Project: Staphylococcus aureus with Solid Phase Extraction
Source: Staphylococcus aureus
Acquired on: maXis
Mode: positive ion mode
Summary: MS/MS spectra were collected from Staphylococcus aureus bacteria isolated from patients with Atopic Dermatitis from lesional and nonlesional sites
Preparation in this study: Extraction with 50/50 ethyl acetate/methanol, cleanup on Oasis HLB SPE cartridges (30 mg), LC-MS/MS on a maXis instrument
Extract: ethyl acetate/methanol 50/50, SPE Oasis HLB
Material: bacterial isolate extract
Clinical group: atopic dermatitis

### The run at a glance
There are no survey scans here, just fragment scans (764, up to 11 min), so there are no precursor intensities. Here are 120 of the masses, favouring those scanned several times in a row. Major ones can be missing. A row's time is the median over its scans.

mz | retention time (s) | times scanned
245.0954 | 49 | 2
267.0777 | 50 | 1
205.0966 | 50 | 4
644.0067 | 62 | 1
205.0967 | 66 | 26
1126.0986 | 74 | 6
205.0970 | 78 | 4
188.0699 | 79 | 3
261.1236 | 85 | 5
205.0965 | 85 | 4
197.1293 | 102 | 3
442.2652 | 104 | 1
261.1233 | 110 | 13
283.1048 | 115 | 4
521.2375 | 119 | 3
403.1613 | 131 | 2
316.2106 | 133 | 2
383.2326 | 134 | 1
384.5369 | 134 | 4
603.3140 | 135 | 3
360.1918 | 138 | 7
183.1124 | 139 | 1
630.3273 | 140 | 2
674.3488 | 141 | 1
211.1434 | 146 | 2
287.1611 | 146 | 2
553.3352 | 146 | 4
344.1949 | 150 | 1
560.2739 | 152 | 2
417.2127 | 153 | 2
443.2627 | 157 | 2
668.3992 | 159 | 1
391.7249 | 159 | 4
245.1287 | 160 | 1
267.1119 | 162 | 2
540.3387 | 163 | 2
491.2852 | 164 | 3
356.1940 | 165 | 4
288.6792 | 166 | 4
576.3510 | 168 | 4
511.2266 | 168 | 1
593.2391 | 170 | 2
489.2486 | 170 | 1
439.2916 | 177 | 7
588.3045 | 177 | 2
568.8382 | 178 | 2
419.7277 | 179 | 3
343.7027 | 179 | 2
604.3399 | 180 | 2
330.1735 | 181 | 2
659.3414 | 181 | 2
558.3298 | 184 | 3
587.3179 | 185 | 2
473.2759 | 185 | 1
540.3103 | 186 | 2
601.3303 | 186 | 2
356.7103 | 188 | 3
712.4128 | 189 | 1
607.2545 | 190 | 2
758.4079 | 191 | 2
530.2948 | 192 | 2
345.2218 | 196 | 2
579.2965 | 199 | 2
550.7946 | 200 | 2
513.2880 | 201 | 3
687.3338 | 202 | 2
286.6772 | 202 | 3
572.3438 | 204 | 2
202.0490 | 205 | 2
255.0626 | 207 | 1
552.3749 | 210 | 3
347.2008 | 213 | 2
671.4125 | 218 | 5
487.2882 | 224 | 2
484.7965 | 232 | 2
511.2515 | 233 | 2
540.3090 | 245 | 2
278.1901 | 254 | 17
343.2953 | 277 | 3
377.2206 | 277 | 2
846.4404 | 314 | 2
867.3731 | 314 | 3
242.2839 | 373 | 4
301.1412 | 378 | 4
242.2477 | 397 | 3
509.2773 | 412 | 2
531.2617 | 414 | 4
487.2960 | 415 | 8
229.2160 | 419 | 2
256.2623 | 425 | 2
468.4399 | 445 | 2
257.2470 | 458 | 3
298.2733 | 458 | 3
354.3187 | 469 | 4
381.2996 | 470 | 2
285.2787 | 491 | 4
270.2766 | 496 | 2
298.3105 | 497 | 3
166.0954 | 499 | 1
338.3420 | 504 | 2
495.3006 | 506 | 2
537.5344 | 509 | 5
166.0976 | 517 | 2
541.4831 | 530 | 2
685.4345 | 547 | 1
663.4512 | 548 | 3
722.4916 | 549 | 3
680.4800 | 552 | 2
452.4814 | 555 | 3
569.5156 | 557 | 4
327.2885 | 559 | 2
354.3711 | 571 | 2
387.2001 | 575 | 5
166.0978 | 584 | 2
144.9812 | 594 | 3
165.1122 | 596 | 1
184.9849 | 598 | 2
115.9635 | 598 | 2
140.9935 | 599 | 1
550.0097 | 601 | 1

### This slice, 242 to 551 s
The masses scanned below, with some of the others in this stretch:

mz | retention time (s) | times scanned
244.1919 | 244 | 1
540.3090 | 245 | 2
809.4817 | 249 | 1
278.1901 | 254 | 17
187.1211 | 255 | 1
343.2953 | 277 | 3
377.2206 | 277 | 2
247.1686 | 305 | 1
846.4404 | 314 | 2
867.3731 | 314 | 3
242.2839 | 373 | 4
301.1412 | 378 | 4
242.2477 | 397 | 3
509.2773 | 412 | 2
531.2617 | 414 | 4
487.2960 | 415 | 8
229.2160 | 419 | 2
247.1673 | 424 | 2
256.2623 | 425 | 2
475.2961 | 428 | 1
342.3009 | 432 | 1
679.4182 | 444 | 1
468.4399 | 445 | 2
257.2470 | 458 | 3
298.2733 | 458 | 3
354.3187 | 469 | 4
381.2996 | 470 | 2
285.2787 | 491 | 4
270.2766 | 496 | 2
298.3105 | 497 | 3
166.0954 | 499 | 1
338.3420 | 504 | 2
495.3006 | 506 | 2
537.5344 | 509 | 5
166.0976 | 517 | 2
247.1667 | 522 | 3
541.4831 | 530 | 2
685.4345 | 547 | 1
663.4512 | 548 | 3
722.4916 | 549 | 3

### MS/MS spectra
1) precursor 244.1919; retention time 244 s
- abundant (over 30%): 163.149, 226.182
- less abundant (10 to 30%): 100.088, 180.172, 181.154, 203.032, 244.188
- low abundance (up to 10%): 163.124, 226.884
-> Likely formula C13H25NO3 ([M+H]+, ion C13H26NO3+).
Ranked candidates for C13H25NO3 [M+H]+:
- 13-amino-13-oxotridecanoic acid, NC(=O)CCCCCCCCCCCC(=O)O (in silico) 0.08
- N-Undecanoylglycine, CCCCCCCCCCC(=O)NCC(=O)O 0.05
- NCCCC(=O)CCCCCCCCC(=O)O (in silico) 0.04
- none of these 0.83
Assigned peaks:
- 163.149 C12H19+
- 180.172 C12H22N+ (loss of CH2O2 + H2O)
- 226.182 C13H24NO2+ (loss of H2O)
- 244.188 C13H26NO3+ (precursor)

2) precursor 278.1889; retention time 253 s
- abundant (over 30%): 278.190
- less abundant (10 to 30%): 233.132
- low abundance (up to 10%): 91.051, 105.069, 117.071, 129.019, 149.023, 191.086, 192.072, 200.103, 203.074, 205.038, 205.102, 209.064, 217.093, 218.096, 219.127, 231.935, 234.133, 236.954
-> Ion formula C20H24N+; adduct and structure open.
Assigned peaks:
- 105.069 C8H9+ (loss of C12H15N)
- 117.071 C9H9+ (loss of C11H15N)
- 191.086 C15H11+ (loss of C5H13N)
- 205.102 C16H13+ (loss of C4H11N)
- 233.132 C18H17+ (loss of C2H7N)
- 278.190 C20H24N+ (precursor)

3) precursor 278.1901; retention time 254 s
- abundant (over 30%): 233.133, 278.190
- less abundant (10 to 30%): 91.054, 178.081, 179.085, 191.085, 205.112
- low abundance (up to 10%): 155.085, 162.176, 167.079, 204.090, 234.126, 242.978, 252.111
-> Ion formula C20H24N+; adduct and structure open.
Assigned peaks:
- 91.054 C7H7+ (loss of C13H17N)
- 155.085 C12H11+ (loss of C8H13N)
- 179.085 C14H11+ (loss of C6H13N)
- 191.085 C15H11+ (loss of C5H13N)
- 233.133 C18H17+ (loss of C2H7N)
- 234.126 C17H16N+ (loss of C3H8)
- 278.190 C20H24N+ (precursor)

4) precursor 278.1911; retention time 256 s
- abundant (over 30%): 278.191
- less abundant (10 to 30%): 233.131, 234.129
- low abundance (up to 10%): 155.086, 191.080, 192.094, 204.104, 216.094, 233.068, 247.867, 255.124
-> Ion formula C20H24N+; adduct and structure open.
Assigned peaks:
- 155.086 C12H11+ (loss of C8H13N)
- 233.131 C18H17+ (loss of C2H7N)
- 234.129 C17H16N+ (loss of C3H8)
- 278.191 C20H24N+ (precursor)

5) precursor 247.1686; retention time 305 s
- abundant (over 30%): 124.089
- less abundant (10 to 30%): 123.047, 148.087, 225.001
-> Ion formula C16H23O2+; adduct and structure open.

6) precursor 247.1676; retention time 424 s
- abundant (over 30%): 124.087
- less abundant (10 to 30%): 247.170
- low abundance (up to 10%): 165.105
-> Ion formula C12H19N6+; adduct and structure open.
Assigned peaks:
- 124.087 C6H10N3+ (loss of C6H9N3)

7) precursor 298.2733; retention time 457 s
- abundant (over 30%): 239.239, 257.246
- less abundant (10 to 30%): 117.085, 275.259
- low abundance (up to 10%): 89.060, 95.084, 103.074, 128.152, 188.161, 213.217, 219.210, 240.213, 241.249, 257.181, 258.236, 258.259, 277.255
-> Ion formula C18H36NO2+; adduct and structure open.
Assigned peaks:
- 95.084 C7H11+
- 103.074 C5H11O2+ (loss of C13H25N)
- 219.210 C16H27+
- 239.239 C16H31O+ (loss of C2H5NO)
- 241.249 C16H33O+ (loss of C2H3NO)
- 257.246 C16H33O2+ (loss of C2H3N)

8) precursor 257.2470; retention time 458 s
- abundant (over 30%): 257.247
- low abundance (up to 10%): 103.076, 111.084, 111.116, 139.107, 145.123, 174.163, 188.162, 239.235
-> Ion formula C16H33O2+; adduct and structure open.
Assigned peaks:
- 103.076 C5H11O2+ (loss of C11H22)
- 111.116 C8H15+ (loss of C8H18O2)
- 145.123 C8H17O2+ (loss of C8H16)
- 239.235 C16H31O+ (loss of H2O)
- 257.247 C16H33O2+ (precursor)

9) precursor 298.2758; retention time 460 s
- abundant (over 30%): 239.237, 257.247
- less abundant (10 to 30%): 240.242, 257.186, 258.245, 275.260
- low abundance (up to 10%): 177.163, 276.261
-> Ion formula C18H36NO2+; adduct and structure open.
Assigned peaks:
- 239.237 C16H31O+ (loss of C2H5NO)
- 257.247 C16H33O2+ (loss of C2H3N)

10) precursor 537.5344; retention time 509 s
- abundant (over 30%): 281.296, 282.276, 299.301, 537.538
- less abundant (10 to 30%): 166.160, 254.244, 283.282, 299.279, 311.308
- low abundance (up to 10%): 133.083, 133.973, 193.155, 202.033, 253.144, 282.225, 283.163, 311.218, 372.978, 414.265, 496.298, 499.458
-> [M+H]+ of C34H68N2O2; a weak lead is N-[2-(hexadecanoylamino)ethyl]hexadecanamide, CCCCCCCCCCCCCCCC(=O)NCCNC(=O)CCCCCCCCCCCCCCC or something close to it. This scan alone may not settle the call.
Assigned peaks:
- 166.160 C11H20N+
- 254.244 C16H32NO+
- 281.296 C18H37N2+
- 282.276 C18H36NO+
- 299.301 C18H39N2O+
- 537.538 C34H69N2O2+ (precursor)

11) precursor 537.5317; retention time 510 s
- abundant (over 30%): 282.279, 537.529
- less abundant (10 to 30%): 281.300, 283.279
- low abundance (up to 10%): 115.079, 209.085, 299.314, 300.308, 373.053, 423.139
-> Likely formula C34H68N2O2 ([M+H]+, ion C34H69N2O2+). This scan alone may not settle the call.
Ranked candidates for C34H68N2O2 [M+H]+:
- N-[2-(hexadecanoylamino)ethyl]hexadecanamide, CCCCCCCCCCCCCCCC(=O)NCCNC(=O)CCCCCCCCCCCCCCC 0.45
- none of these 0.55
Assigned peaks:
- 282.279 C18H36NO+
- 537.529 C34H69N2O2+ (precursor)

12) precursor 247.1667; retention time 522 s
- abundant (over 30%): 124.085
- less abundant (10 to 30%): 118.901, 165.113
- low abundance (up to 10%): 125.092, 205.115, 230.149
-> Ion formula C12H19N6+; adduct and structure open. This scan alone may not settle the call.
Assigned peaks:
- 124.085 C6H10N3+ (loss of C6H9N3)
- 165.113 C8H13N4+ (loss of C4H6N2)

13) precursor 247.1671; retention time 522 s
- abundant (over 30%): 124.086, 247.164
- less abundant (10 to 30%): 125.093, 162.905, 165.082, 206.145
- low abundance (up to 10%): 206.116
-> Ion formula C12H19N6+; adduct and structure open. This scan alone may not settle the call.
Assigned peaks:
- 124.086 C6H10N3+ (loss of C6H9N3)
- 247.164 C12H19N6+ (precursor)

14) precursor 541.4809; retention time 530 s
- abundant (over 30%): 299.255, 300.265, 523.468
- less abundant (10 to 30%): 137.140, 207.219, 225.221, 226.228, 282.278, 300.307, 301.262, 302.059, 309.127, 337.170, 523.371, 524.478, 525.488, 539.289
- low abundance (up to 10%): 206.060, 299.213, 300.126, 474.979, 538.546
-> Tentative composition C33H65O5+. Likely class: Glycerolipids.
Assigned peaks:
- 225.221 C15H29O+
- 299.255 C18H35O3+
- 523.468 C33H63O4+ (loss of H2O)

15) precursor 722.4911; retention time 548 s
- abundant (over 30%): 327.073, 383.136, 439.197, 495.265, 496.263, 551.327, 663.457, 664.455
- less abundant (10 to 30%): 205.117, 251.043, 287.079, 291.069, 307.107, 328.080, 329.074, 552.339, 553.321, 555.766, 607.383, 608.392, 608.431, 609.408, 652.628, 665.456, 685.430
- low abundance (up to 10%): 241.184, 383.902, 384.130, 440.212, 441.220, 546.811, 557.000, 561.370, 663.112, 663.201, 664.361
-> Candidate ion formulas, none certain: C37H73NO10P+, score 0.16.

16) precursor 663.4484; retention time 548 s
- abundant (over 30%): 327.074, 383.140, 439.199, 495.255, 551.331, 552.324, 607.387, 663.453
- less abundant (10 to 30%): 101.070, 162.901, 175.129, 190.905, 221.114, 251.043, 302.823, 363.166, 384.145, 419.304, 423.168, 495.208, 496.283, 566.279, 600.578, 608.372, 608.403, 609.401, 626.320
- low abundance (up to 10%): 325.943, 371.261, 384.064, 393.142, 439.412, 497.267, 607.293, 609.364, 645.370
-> Likely formula C42H63O4P ([M+H]+, ion C42H64O4P+).
Ranked candidates for C42H63O4P [M+H]+:
- Tris(2,4-di-tert-butylphenyl)phosphate, CC(C)(C)c1ccc(OP(=O)(Oc2ccc(C(C)(C)C)cc2C(C)(C)C)Oc2ccc(C(C)(C)C)cc2C(C)(C)C)c(C(C)(C)C)c1 0.22
- CC(C)(C)c1cc(OP(=O)(Oc2ccc(C(C)(C)C)cc2C(C)(C)C)Oc2ccc(C(C)(C)C)cc2C(C)(C)C)cc(C(C)(C)C)c1 0.04
- none of these 0.74
Assigned peaks:
- 251.043 C12H12O4P+
- 327.074 C18H16O4P+
- 383.140 C22H24O4P+
- 423.168 C25H28O4P+
- 439.199 C26H32O4P+
- 551.331 C34H48O4P+ (loss of C8H16)
- 607.387 C38H56O4P+ (loss of C4H8)
- 609.401 C38H58O4P+ (loss of C4H6)
- 663.453 C42H64O4P+ (precursor)

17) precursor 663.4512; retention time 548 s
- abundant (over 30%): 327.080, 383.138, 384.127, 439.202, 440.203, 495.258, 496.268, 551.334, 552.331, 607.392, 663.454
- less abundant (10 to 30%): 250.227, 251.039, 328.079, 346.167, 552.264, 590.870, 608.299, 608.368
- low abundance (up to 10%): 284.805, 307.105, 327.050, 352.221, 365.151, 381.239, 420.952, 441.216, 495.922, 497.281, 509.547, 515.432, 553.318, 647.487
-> Likely Tris(2,4-di-tert-butylphenyl)phosphate, CC(C)(C)c1ccc(OP(=O)(Oc2ccc(C(C)(C)C)cc2C(C)(C)C)Oc2ccc(C(C)(C)C)cc2C(C)(C)C)c(C(C)(C)C)c1 (C42H63O4P, [M+H]+).

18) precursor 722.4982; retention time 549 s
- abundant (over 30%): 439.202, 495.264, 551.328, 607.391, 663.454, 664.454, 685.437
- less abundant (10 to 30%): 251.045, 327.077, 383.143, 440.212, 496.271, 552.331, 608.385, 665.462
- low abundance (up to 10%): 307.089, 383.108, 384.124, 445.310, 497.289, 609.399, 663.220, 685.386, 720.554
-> Candidate ion formulas, none certain: C44H68NO7+, score 0.11.

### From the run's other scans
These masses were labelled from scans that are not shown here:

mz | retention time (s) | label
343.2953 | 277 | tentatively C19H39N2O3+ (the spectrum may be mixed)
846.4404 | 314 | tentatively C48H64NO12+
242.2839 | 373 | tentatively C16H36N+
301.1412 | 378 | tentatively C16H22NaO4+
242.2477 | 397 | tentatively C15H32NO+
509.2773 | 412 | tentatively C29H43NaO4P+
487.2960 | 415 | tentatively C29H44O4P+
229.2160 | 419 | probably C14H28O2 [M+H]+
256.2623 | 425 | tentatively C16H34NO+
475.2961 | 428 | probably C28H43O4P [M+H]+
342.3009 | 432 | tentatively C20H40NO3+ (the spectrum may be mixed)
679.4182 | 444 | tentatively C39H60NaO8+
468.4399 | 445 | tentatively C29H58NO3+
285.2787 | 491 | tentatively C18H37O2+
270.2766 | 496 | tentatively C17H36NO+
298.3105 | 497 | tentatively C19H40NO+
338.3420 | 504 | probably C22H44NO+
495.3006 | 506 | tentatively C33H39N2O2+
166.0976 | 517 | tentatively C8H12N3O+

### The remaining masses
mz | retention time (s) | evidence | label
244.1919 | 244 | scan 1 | probably C13H25NO3 [M+H]+
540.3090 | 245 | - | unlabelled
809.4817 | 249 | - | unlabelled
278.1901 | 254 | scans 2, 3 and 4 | C20H24N+
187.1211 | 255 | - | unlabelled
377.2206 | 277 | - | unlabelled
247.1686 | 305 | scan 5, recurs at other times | C16H23O2+ (perhaps background, or a peak's tail)
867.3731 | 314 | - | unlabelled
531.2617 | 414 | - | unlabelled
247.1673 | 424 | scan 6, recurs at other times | C12H19N6+ (perhaps background, or a peak's tail)
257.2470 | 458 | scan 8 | C16H33O2+
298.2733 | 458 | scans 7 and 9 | C18H36NO2+
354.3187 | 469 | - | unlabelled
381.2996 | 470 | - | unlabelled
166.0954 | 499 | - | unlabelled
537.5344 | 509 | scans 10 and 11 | tentatively N-[2-(hexadecanoylamino)ethyl]hexadecanamide or an isomer, C34H68N2O2 [M+H]+, usually a lab contaminant
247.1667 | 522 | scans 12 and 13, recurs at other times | probably C12H19N6+ (perhaps background, or a peak's tail)
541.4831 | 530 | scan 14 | tentatively C33H65O5+
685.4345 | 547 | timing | probably [M+Na]+ of the molecule that gives 663.4512 (likely Tris(2,4-di-tert-butylphenyl)phosphate), usually a lab contaminant
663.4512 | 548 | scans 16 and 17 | likely Tris(2,4-di-tert-butylphenyl)phosphate, C42H63O4P [M+H]+, usually a lab contaminant
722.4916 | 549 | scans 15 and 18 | unlabelled

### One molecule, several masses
- At 548 s, 2 masses probably come from one molecule, likely Tris(2,4-di-tert-butylphenyl)phosphate (C42H63O4P), usually a lab contaminant: 663.4512 [M+H]+ and 685.4345 [M+Na]+.